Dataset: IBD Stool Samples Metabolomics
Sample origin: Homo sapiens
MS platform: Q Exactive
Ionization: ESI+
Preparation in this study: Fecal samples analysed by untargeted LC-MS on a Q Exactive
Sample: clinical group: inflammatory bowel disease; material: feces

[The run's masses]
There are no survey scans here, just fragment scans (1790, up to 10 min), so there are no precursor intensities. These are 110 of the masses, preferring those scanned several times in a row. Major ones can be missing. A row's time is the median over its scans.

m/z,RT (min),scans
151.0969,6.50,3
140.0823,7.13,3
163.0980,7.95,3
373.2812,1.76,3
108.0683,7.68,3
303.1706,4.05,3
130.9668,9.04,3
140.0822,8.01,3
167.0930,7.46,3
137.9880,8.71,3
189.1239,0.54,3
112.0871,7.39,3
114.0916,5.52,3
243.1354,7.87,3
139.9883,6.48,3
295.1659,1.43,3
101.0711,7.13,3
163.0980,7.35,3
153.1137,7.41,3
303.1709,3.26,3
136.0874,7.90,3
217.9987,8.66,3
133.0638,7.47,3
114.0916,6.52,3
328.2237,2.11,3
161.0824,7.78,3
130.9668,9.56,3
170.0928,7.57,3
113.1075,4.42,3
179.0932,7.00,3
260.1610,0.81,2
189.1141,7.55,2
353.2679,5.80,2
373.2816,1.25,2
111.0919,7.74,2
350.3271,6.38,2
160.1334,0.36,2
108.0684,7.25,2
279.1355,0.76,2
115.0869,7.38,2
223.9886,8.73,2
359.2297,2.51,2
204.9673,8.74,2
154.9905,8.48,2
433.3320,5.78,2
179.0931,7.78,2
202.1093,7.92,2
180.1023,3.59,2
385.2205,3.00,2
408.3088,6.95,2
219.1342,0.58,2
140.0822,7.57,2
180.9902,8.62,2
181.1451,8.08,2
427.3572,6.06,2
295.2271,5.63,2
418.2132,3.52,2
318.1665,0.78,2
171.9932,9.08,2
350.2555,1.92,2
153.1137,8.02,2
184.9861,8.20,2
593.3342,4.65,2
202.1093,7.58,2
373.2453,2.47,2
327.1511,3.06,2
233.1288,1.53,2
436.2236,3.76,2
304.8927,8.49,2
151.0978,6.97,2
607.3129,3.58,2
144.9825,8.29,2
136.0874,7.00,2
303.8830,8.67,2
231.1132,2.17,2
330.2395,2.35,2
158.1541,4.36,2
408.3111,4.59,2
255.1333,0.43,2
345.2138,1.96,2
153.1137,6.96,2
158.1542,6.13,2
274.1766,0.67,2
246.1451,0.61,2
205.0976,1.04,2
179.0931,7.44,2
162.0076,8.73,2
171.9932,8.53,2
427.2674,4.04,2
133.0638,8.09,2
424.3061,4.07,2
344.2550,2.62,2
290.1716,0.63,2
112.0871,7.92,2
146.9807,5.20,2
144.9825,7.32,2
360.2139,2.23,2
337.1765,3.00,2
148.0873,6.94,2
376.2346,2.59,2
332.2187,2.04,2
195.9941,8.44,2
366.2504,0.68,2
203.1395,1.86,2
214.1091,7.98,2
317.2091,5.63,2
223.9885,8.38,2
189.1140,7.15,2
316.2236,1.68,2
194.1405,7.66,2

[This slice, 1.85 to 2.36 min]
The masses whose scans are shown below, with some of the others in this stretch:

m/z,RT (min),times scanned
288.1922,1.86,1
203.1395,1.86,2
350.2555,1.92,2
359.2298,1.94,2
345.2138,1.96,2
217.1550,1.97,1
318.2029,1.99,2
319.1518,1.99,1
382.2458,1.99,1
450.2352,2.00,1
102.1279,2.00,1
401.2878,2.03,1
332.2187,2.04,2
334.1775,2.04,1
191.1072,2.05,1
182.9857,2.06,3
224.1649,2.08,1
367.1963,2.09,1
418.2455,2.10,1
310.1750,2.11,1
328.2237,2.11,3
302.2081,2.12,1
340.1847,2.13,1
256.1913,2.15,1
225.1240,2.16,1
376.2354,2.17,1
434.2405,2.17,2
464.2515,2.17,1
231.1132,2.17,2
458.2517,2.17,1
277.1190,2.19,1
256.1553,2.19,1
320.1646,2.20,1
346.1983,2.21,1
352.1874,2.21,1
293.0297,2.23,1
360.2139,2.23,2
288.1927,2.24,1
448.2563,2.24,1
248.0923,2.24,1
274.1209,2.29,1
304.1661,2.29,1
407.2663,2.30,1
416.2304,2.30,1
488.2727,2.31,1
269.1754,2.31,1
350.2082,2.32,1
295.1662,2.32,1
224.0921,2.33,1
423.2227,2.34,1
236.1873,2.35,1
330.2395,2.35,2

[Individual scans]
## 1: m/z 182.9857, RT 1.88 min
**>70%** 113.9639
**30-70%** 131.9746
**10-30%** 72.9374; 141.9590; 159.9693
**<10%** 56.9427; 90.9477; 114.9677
Reads as inorganic or metal-containing ion.

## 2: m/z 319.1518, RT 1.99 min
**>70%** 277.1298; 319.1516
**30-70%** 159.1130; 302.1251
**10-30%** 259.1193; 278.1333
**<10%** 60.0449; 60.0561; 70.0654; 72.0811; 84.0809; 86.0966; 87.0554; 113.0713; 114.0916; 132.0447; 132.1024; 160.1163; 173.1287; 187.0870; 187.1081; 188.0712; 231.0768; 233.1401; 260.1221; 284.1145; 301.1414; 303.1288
Ion formula probably C14H19N6O3+.
Peak assignments: 319.1516 = precursor | 302.1251 = C14H16N5O3+ (loss of NH3) | 284.1145 = C14H14N5O2+ (loss of H2O + NH3) | 277.1298 = C13H17N4O3+ (loss of CH2N2) | 259.1193 = C13H15N4O2+ (loss of CH4N2O) | 233.1401 = C12H17N4O+ (loss of C2H2N2O2) | 231.0768 = C12H11N2O3+ (loss of C2H8N4) | 187.1081 = C8H15N2O3+ | 159.1130 = C7H15N2O2+ | 86.0966 = C5H12N+ | 72.0811 = C4H10N+

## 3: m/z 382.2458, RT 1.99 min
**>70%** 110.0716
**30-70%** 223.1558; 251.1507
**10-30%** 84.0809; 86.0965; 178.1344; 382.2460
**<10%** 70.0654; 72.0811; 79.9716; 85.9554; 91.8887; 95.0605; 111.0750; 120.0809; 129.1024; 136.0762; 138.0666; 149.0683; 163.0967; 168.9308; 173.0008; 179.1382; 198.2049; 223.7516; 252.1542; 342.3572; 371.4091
Likely formula C18H31N5O4 ([M+H]+, ion C18H32N5O4+).
Peak assignments: 382.2460 = precursor | 251.1507 = C12H19N4O2+ | 223.1558 = C11H19N4O+ | 178.1344 = C10H16N3+ | 138.0666 = C6H8N3O+ | 136.0762 = C8H10NO+ | 120.0809 = C8H10N+ | 110.0716 = C5H8N3+ | 86.0965 = C5H12N+ | 84.0809 = C5H10N+ | 72.0811 = C4H10N+
Ranked candidates for C18H31N5O4 [M+H]+: CC(C)CC(NC(=O)C(CC(C)C)NC(=O)C(N)Cc1cnc[nH]1)C(=O)O: 16% | CCC(C)C(NC(=O)C(CC(C)C)NC(=O)C(N)Cc1cnc[nH]1)C(=O)O: 8% | CCC(C)C(NC(=O)C(NC(=O)C(N)Cc1cnc[nH]1)C(C)CC)C(=O)O: 8% | CCC(C)C(NC(=O)C(N)Cc1cnc[nH]1)C(=O)NC(CC(C)C)C(=O)O: 6% | other: 62%

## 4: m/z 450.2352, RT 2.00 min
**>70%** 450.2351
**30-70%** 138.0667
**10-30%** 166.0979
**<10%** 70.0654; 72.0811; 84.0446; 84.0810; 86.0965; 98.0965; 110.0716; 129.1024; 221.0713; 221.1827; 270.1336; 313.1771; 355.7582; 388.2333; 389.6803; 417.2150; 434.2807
Ion formula probably C21H32N5O6+. Another ion of the same compound would help confirm this.
Peak assignments: 450.2351 = precursor | 313.1771 = C15H25N2O5+ | 270.1336 = C13H20NO5+ | 221.0713 = C14H9N2O+ | 166.0979 = C8H12N3O+ | 138.0667 = C6H8N3O+ | 129.1024 = C6H13N2O+ | 110.0716 = C5H8N3+ | 98.0965 = C6H12N+ | 86.0965 = C5H12N+ | 84.0810 = C5H10N+ | 84.0446 = C4H6NO+ | 72.0811 = C4H10N+ | 70.0654 = C4H8N+

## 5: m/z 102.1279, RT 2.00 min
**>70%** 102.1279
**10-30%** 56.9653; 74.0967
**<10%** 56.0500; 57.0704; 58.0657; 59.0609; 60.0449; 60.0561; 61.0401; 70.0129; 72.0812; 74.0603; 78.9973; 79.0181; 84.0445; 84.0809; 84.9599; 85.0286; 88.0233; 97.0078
Ion formula probably C6H16N+.

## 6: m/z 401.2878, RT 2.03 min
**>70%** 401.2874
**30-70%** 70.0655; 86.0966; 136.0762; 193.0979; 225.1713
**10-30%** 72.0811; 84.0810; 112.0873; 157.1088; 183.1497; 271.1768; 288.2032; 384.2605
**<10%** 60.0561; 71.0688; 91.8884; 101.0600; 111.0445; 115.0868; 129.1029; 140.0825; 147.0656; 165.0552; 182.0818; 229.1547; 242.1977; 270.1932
Likely formula C18H36N6O4 ([M+H]+, ion C18H37N6O4+).
Peak assignments: 401.2874 = precursor | 384.2605 = C18H34N5O4+ (loss of NH3) | 288.2032 = C12H26N5O3+ | 271.1768 = C12H23N4O3+ | 270.1932 = C12H24N5O2+ | 242.1977 = C11H24N5O+ | 229.1547 = C11H21N2O3+ | 225.1713 = C11H21N4O+ | 193.0979 = C10H13N2O2+ | 183.1497 = C10H19N2O+ | 182.0818 = C9H12NO3+ | 165.0552 = C9H9O3+ | 157.1088 = C6H13N4O+ | 147.0656 = C6H11O4+ | 140.0825 = C6H10N3O+ | 136.0762 = C8H10NO+ | 129.1029 = C6H13N2O+ | 115.0868 = C5H11N2O+ | 112.0873 = C5H10N3+ | 111.0445 = C6H7O2+ | 101.0600 = C5H9O2+ | 86.0966 = C5H12N+ | 84.0810 = C5H10N+ | 72.0811 = C4H10N+ | 70.0655 = C4H8N+

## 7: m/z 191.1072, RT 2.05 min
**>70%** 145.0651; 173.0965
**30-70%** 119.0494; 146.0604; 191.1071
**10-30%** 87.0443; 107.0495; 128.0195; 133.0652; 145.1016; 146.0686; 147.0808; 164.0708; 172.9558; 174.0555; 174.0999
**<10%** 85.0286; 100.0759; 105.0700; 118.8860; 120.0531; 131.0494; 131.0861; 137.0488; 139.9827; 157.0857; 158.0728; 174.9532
The ion is C12H15O2+.
Peak assignments: 191.1071 = precursor | 173.0965 = C12H13O+ (loss of H2O) | 147.0808 = C10H11O+ (loss of C2H4O) | 145.1016 = C11H13+ (loss of CH2O2) | 145.0651 = C10H9O+ (loss of C2H6O) | 133.0652 = C9H9O+ (loss of C3H6O) | 131.0861 = C10H11+ (loss of C2H4O2) | 131.0494 = C9H7O+ (loss of C3H8O) | 119.0494 = C8H7O+ (loss of C4H8O) | 107.0495 = C7H7O+ (loss of C5H8O) | 105.0700 = C8H9+ (loss of C4H6O2) | 87.0443 = C4H7O2+ | 85.0286 = C4H5O2+
Ranked candidates for C12H14O2 [M+H]+: Butylphthalide, CCCCC1OC(=O)c2ccccc21: 26% | CC12CCC(Cc3cc(O)ccc31)O2: 3% | other: 71%

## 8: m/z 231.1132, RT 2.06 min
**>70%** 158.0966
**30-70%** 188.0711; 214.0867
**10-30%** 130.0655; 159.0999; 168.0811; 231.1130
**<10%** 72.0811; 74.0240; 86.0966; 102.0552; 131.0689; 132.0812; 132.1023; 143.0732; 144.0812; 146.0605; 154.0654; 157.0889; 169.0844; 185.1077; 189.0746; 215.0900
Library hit: Tetrahydroharman-3-carboxylic acid; C13H14N2O2; [M+H]+; CC1NC(C(=O)O)Cc2c1[nH]c1ccccc21.
Peak assignments: 231.1130 = precursor | 214.0867 = C13H12NO2+ (loss of NH3) | 188.0711 = C11H10NO2+ (loss of C2H5N) | 185.1077 = C12H13N2+ (loss of CH2O2) | 168.0811 = C12H10N+ (loss of CH5NO2) | 158.0966 = C11H12N+ (loss of C2H3NO2) | 154.0654 = C11H8N+ (loss of C2H7NO2) | 146.0605 = C9H8NO+ (loss of C4H7NO) | 144.0812 = C10H10N+ (loss of C3H5NO2) | 132.0812 = C9H10N+ (loss of C4H5NO2) | 130.0655 = C9H8N+ indolylmethyl (quinolinium) | 102.0552 = C4H8NO2+ | 74.0240 = C2H4NO2+

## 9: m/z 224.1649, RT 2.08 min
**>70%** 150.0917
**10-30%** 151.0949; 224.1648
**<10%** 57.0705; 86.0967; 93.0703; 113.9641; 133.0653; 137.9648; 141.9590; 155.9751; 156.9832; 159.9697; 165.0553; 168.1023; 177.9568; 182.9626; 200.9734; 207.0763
Likely formula C13H21NO2 ([M+H]+, ion C13H22NO2+).
Peak assignments: 224.1648 = precursor | 168.1023 = C9H14NO2+ (loss of C4H8) | 150.0917 = C9H12NO+ (loss of C4H10O)
Ranked candidates for C13H21NO2 [M+H]+: 4-[2-(tert-butylamino)-1-hydroxyethyl]-2-methylphenol, Cc1cc(C(O)CNC(C)(C)C)ccc1O: 44% | other: 56%

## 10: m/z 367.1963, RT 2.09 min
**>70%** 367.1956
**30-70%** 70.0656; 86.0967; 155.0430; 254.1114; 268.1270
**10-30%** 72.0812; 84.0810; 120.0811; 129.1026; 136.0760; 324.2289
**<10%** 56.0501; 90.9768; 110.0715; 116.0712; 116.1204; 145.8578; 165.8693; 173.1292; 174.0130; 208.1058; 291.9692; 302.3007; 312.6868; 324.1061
Likely formula C15H28N4O5 ([M+Na]+, ion C15H28N4NaO5+).
Peak assignments: 367.1956 = precursor | 268.1270 = C10H19N3NaO4+ (loss of C5H9NO) | 254.1114 = C9H17N3NaO4+ | 208.1058 = C8H15N3NaO2+ | 173.1292 = C8H17N2O2+ | 155.0430 = C4H8N2NaO3+ | 136.0760 = C8H10NO+ | 129.1026 = C6H13N2O+ | 120.0811 = C8H10N+ | 116.0712 = C5H10NO2+ | 110.0715 = C5H8N3+ | 86.0967 = C5H12N+ | 84.0810 = C5H10N+ | 72.0812 = C4H10N+ | 70.0656 = C4H8N+ | 56.0501 = C3H6N+

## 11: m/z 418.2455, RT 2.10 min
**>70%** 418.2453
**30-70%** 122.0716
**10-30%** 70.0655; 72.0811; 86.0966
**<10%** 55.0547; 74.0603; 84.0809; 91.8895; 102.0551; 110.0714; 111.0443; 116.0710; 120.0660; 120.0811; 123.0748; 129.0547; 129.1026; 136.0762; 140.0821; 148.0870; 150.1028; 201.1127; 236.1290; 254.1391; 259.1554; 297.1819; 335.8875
[M+H]+ of C21H31N5O4; a weak lead is O=C1C(O)C2(CCCC2)C(O)C(=O)N1CCCCN1CCN(c2ncccn2)CC1 or something close to it.
Peak assignments: 418.2453 = precursor | 297.1819 = C15H25N2O4+ | 259.1554 = C14H19N4O+ | 254.1391 = C13H20NO4+ | 236.1290 = C13H18NO3+ | 201.1127 = C10H17O4+ | 150.1028 = C8H12N3+ | 148.0870 = C8H10N3+ | 140.0821 = C6H10N3O+ | 136.0762 = C8H10NO+ | 129.1026 = C6H13N2O+ | 129.0547 = C6H9O3+ | 122.0716 = C6H8N3+ | 120.0811 = C8H10N+ | 120.0660 = C4H10NO3+ | 116.0710 = C5H10NO2+ | 111.0443 = C6H7O2+ | 110.0714 = C5H8N3+ | 102.0551 = C4H8NO2+ | 86.0966 = C5H12N+ | 84.0809 = C5H10N+ | 74.0603 = C3H8NO+ | 72.0811 = C4H10N+ | 70.0655 = C4H8N+ | 55.0547 = C4H7+
Ranked candidates for C21H31N5O4 [M+H]+: O=C1C(O)C2(CCCC2)C(O)C(=O)N1CCCCN1CCN(c2ncccn2)CC1: 8% | O=C1CC2(CCC(O)C2)C(O)C(=O)N1CCCCN1CCN(c2ncccn2)CC1: 7% | other: 85%

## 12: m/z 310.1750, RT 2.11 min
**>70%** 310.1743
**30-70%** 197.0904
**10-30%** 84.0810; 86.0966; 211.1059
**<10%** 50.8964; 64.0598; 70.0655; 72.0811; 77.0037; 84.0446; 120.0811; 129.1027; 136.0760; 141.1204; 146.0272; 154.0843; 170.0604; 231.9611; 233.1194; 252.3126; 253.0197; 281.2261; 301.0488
Likely formula C13H25N3O4 ([M+Na]+, ion C13H25N3NaO4+).
Peak assignments: 310.1743 = precursor | 211.1059 = C8H16N2NaO3+ (loss of C5H9NO) | 197.0904 = C7H14N2NaO3+ | 170.0604 = C11H8NO+ | 154.0843 = C6H13NNaO2+ | 136.0760 = C8H10NO+ | 129.1027 = C6H13N2O+ | 120.0811 = C8H10N+ | 86.0966 = C5H12N+ | 84.0810 = C5H10N+ | 84.0446 = C4H6NO+ | 72.0811 = C4H10N+ | 70.0655 = C4H8N+
Ranked candidates for C13H25N3O4 [M+Na]+: Ile-Gly-Val, CCC(C)C(N)C(=O)NCC(=O)NC(C(=O)O)C(C)C: 15% | other: 85%

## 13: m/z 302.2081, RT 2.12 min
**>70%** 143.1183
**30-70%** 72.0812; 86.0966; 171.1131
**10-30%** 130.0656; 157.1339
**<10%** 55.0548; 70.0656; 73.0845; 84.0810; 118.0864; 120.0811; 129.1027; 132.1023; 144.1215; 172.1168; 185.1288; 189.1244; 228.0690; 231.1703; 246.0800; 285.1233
Likely formula C14H27N3O4 ([M+H]+, ion C14H28N3O4+).
Peak assignments: 185.1288 = C9H17N2O2+ | 171.1131 = C8H15N2O2+ | 157.1339 = C8H17N2O+ | 143.1183 = C7H15N2O+ | 132.1023 = C6H14NO2+ | 130.0656 = C9H8N+ | 129.1027 = C6H13N2O+ | 86.0966 = C5H12N+ | 72.0812 = C4H10N+ | 70.0656 = C4H8N+
Ranked candidates for C14H27N3O4 [M+H]+: Ala-Val-Ile, CCC(C)C(NC(=O)C(NC(=O)C(C)N)C(C)C)C(=O)O: 18% | Ala-Val-Leu, CC(C)CC(NC(=O)C(NC(=O)C(C)N)C(C)C)C(=O)O: 12% | other: 70%

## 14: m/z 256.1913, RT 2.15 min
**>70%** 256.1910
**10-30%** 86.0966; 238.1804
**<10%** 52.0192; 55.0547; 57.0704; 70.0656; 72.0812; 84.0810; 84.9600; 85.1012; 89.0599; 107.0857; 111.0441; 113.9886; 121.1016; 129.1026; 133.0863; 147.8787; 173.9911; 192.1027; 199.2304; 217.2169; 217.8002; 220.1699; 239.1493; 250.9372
The ion is C14H26NO3+.
Peak assignments: 256.1910 = precursor | 238.1804 = C14H24NO2+ (loss of H2O) | 220.1699 = C14H22NO+ (loss of 2 H2O) | 121.1016 = C9H13+ | 111.0441 = C6H7O2+ | 107.0857 = C8H11+ | 86.0966 = C5H12N+ | 85.1012 = C6H13+ | 84.0810 = C5H10N+ | 72.0812 = C4H10N+ | 70.0656 = C4H8N+ | 57.0704 = C4H9+ | 55.0547 = C4H7+ | 52.0192 = C3H2N+

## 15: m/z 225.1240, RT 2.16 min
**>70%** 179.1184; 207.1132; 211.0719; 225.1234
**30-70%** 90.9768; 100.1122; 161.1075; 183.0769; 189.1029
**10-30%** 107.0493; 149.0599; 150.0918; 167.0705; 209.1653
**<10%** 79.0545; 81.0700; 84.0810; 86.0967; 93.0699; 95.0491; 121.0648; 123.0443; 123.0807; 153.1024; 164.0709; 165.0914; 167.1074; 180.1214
Likely formula C11H16N2O3 ([M+H]+, ion C11H17N2O3+).
Peak assignments: 225.1234 = precursor | 207.1132 = C11H15N2O2+ (loss of H2O) | 189.1029 = C11H13N2O+ (loss of 2 H2O) | 183.0769 = C8H11N2O3+ (loss of C3H6) | 179.1184 = C10H15N2O+ (loss of CH2O2) | 167.1074 = C10H15O2+ (loss of CH2N2O) | 167.0705 = C9H11O3+ (loss of C2H6N2) | 165.0914 = C10H13O2+ (loss of CH4N2O) | 164.0709 = C9H10NO2+ (loss of C2H7NO) | 161.1075 = C10H13N2+ (loss of CH2O2 + H2O) | 153.1024 = C8H13N2O+ (loss of C3H4O2) | 150.0918 = C9H12NO+ (loss of C2H5NO2) | 149.0599 = C9H9O2+ (loss of C2H8N2O) | 123.0807 = C8H11O+ | 123.0443 = C7H7O2+ | 121.0648 = C8H9O+ | 107.0493 = C7H7O+ | 100.1122 = C6H14N+ | 95.0491 = C6H7O+ | 93.0699 = C7H9+ | 86.0967 = C5H12N+ | 84.0810 = C5H10N+ | 81.0700 = C6H9+ | 79.0545 = C6H7+

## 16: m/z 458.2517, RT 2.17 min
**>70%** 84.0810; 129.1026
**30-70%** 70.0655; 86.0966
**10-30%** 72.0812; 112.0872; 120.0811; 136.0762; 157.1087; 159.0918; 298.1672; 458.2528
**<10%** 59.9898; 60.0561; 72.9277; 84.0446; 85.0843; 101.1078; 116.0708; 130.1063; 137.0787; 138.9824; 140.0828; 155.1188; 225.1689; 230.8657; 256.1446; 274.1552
By mass alone: 159.0918 C10H11N2+, 157.1087 C6H13N4O+, 136.0762 C8H10NO+, 129.1026 C6H13N2O+, 120.0811 C8H10N+, 116.0708 C5H10NO2+, 112.0872 C5H10N3+, 101.1078 C5H13N2+, 86.0966 C5H12N+, 84.0810 C5H10N+, 84.0446 C4H6NO+, 72.0812 C4H10N+, 70.0655 C4H8N+. Often a marker: 136.0762 (tyrosine immonium), 86.0966 (leucine or isoleucine immonium), 84.0810 (lysine or pipecolate immonium); isomers are possible. Candidate ion formulas, none certain: C22H32N7O4+ 0.08. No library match.

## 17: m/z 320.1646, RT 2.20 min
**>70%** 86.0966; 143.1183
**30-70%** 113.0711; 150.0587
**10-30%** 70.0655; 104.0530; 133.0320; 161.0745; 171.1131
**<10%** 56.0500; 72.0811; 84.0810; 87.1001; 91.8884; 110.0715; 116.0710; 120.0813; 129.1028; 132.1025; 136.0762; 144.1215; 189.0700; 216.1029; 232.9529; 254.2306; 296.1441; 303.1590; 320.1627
Likely formula C13H25N3O4S ([M+H]+, ion C13H26N3O4S+). Class: Carboxylic acids and derivatives.
Peak assignments: 320.1627 = precursor | 189.0700 = C7H13N2O2S+ | 171.1131 = C8H15N2O2+ | 161.0745 = C6H13N2OS+ | 150.0587 = C5H12NO2S+ | 143.1183 = C7H15N2O+ | 136.0762 = C8H10NO+ | 133.0320 = C5H9O2S+ | 132.1025 = C6H14NO2+ | 129.1028 = C6H13N2O+ | 120.0813 = C8H10N+ | 116.0710 = C5H10NO2+ | 113.0711 = C5H9N2O+ | 110.0715 = C5H8N3+ | 104.0530 = C4H10NS+ | 86.0966 = C5H12N+ | 84.0810 = C5H10N+ | 72.0811 = C4H10N+ | 70.0655 = C4H8N+ | 56.0500 = C3H6N+
Ranked candidates for C13H25N3O4S [M+H]+: Gly-Leu-Met, CSCCC(NC(=O)C(CC(C)C)NC(=O)CN)C(=O)O: 21% | Gly-Ile-Met, CCC(C)C(NC(=O)CN)C(=O)NC(CCSC)C(=O)O: 4% | other: 75%

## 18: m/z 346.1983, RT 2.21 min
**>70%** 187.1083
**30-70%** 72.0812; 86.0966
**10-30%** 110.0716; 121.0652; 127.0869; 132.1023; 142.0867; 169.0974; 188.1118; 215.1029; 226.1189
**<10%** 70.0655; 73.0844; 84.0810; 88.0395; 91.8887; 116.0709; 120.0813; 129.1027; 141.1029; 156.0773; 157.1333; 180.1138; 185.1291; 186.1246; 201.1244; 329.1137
Likely formula C15H27N3O6 ([M+H]+, ion C15H28N3O6+).
Peak assignments: 226.1189 = C10H16N3O3+ | 215.1029 = C9H15N2O4+ | 201.1244 = C9H17N2O3+ | 187.1083 = C8H15N2O3+ | 169.0974 = C8H13N2O2+ | 156.0773 = C6H10N3O2+ | 142.0867 = C7H12NO2+ | 132.1023 = C6H14NO2+ | 127.0869 = C6H11N2O+ | 121.0652 = C8H9O+ | 120.0813 = C8H10N+ | 110.0716 = C5H8N3+ | 88.0395 = C3H6NO2+ | 86.0966 = C5H12N+ | 84.0810 = C5H10N+ | 72.0812 = C4H10N+ | 70.0655 = C4H8N+
Ranked candidates for C15H27N3O6 [M+H]+: Val-Asp-Ile, CCC(C)C(NC(=O)C(CC(=O)O)NC(=O)C(N)C(C)C)C(=O)O: 9% | Val-Asp-Leu, CC(C)CC(NC(=O)C(CC(=O)O)NC(=O)C(N)C(C)C)C(=O)O: 7% | other: 84%

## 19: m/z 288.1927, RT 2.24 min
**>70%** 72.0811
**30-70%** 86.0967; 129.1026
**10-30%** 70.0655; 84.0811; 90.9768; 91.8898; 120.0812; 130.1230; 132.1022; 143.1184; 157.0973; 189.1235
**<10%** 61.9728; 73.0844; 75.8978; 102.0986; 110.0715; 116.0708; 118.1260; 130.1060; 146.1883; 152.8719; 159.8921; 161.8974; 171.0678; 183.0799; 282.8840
Likely formula C13H25N3O4 ([M+H]+, ion C13H26N3O4+).
Peak assignments: 189.1235 = C8H17N2O3+ (loss of C5H9NO) | 157.0973 = C7H13N2O2+ | 143.1184 = C7H15N2O+ | 132.1022 = C6H14NO2+ | 130.1230 = C7H16NO+ | 129.1026 = C6H13N2O+ | 120.0812 = C8H10N+ | 116.0708 = C5H10NO2+ | 110.0715 = C5H8N3+ | 86.0967 = C5H12N+ | 84.0811 = C5H10N+ | 72.0811 = C4H10N+ | 70.0655 = C4H8N+
Ranked candidates for C13H25N3O4 [M+H]+: Val-Gly-Ile, CCC(C)C(NC(=O)CNC(=O)C(N)C(C)C)C(=O)O: 36% | Val-Gly-Leu, CC(C)CC(NC(=O)CNC(=O)C(N)C(C)C)C(=O)O: 9% | other: 55%

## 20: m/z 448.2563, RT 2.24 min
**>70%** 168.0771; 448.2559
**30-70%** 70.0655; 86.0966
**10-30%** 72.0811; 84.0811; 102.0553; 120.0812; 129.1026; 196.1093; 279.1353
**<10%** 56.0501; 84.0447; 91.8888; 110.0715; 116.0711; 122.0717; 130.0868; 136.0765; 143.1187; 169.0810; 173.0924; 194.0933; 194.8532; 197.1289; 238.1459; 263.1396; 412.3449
Likely formula C22H33N5O5 ([M+H]+, ion C22H34N5O5+).
Peak assignments: 448.2559 = precursor | 279.1353 = C14H19N2O4+ | 263.1396 = C14H19N2O3+ | 197.1289 = C10H17N2O2+ | 196.1093 = C9H14N3O2+ | 194.0933 = C9H12N3O2+ | 173.0924 = C7H13N2O3+ | 168.0771 = C7H10N3O2+ | 136.0765 = C8H10NO+ | 130.0868 = C6H12NO2+ | 129.1026 = C6H13N2O+ | 122.0717 = C6H8N3+ | 120.0812 = C8H10N+ | 116.0711 = C5H10NO2+ | 110.0715 = C5H8N3+ | 102.0553 = C4H8NO2+ | 86.0966 = C5H12N+ | 84.0811 = C5H10N+ | 84.0447 = C4H6NO+ | 72.0811 = C4H10N+ | 70.0655 = C4H8N+
Ranked candidates for C22H33N5O5 [M+H]+: COc1nc(N2CCN(CCCCN3C(=O)CC4(CCCC4)C(O)C3=O)CC2)ncc1O: 28% | COc1nc(N2CCN(CCCCN3C(=O)CC4(CCC(O)C4)CC3=O)CC2)ncc1O (in silico): 6% | other: 66%

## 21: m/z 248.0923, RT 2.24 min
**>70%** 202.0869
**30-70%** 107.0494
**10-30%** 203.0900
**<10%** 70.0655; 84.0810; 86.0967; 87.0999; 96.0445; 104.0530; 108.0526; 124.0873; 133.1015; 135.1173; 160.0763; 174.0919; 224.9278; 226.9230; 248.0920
Ion formula probably C13H14NO4+.
Peak assignments: 248.0920 = precursor | 202.0869 = C12H12NO2+ (loss of CH2O2) | 174.0919 = C11H12NO+ (loss of C2H2O3) | 107.0494 = C7H7O+ | 96.0445 = C5H6NO+

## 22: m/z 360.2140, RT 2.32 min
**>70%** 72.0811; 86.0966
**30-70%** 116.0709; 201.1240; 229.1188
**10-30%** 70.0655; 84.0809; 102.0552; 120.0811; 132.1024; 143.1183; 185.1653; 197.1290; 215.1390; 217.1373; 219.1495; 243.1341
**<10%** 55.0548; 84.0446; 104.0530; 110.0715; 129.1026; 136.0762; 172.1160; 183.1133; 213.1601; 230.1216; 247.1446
Likely formula C16H29N3O6 ([M+H]+, ion C16H30N3O6+).
Peak assignments: 247.1446 = C14H19N2O2+ | 243.1341 = C11H19N2O4+ | 229.1188 = C10H17N2O4+ | 219.1495 = C13H19N2O+ | 215.1390 = C10H19N2O3+ | 213.1601 = C11H21N2O2+ | 201.1240 = C9H17N2O3+ | 197.1290 = C10H17N2O2+ | 185.1653 = C10H21N2O+ | 183.1133 = C9H15N2O2+ | 143.1183 = C7H15N2O+ | 136.0762 = C8H10NO+ | 132.1024 = C6H14NO2+ | 129.1026 = C6H13N2O+ | 120.0811 = C8H10N+ | 116.0709 = C5H10NO2+ | 110.0715 = C5H8N3+ | 102.0552 = C4H8NO2+ | 86.0966 = C5H12N+ | 84.0809 = C5H10N+ | 84.0446 = C4H6NO+ | 72.0811 = C4H10N+ | 70.0655 = C4H8N+ | 55.0548 = C4H7+
Ranked candidates for C16H29N3O6 [M+H]+: Val-Glu-Ile, CCC(C)C(NC(=O)C(CCC(=O)O)NC(=O)C(N)C(C)C)C(=O)O: 7% | Glu-Val-Ile, CCC(C)C(NC(=O)C(NC(=O)C(N)CCC(=O)O)C(C)C)C(=O)O: 3% | other: 90%

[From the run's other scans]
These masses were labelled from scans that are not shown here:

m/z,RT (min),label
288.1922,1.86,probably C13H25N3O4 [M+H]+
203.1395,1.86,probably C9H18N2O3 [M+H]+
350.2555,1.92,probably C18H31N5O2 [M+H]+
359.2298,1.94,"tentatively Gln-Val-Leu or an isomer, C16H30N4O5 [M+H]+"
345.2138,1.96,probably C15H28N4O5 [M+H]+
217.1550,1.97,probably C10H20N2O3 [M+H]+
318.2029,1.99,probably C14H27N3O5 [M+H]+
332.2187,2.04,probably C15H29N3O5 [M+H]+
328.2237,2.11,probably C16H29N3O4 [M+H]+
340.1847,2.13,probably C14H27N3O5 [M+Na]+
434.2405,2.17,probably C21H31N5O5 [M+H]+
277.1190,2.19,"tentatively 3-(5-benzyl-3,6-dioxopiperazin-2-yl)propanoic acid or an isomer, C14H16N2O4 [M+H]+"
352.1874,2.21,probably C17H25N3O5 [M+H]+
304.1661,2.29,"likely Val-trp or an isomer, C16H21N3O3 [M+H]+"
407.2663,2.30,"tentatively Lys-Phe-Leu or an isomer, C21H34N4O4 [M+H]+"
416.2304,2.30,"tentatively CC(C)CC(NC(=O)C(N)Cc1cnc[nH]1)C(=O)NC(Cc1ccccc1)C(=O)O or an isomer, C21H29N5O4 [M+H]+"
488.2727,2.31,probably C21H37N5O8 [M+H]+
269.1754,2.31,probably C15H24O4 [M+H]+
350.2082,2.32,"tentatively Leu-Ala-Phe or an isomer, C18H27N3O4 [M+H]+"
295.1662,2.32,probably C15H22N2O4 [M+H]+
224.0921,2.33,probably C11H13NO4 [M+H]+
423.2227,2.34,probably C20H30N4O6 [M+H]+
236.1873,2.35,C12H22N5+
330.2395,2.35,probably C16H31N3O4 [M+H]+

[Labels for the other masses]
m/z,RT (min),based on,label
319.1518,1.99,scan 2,tentatively C14H19N6O3+
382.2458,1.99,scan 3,probably C18H31N5O4 [M+H]+
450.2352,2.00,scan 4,tentatively C21H32N5O6+
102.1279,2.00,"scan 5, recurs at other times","tentatively C6H16N+ (perhaps background, or a peak's tail)"
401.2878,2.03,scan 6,probably C18H36N6O4 [M+H]+
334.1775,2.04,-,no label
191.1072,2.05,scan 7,C12H15O2+
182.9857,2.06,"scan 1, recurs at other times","probably an inorganic or metal-containing ion (perhaps background, or a peak's tail)"
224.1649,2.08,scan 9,probably C13H21NO2 [M+H]+
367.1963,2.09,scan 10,probably C15H28N4O5 [M+Na]+
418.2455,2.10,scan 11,"tentatively O=C1C(O)C2(CCCC2)C(O)C(=O)N1CCCCN1CCN(c2ncccn2)CC1 or an isomer, C21H31N5O4 [M+H]+"
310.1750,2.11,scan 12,probably C13H25N3O4 [M+Na]+
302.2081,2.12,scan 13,probably C14H27N3O4 [M+H]+
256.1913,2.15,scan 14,C14H26NO3+
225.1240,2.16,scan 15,probably C11H16N2O3 [M+H]+
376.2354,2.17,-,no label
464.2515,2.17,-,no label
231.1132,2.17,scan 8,"putatively Tetrahydroharman-3-carboxylic acid, C13H14N2O2 [M+H]+"
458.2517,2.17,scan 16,no label
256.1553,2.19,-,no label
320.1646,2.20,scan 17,probably C13H25N3O4S [M+H]+
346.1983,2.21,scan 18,probably C15H27N3O6 [M+H]+
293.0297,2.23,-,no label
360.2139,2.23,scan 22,probably C16H29N3O6 [M+H]+
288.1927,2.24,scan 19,probably C13H25N3O4 [M+H]+
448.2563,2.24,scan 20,probably C22H33N5O5 [M+H]+
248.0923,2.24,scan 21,tentatively C13H14NO4+
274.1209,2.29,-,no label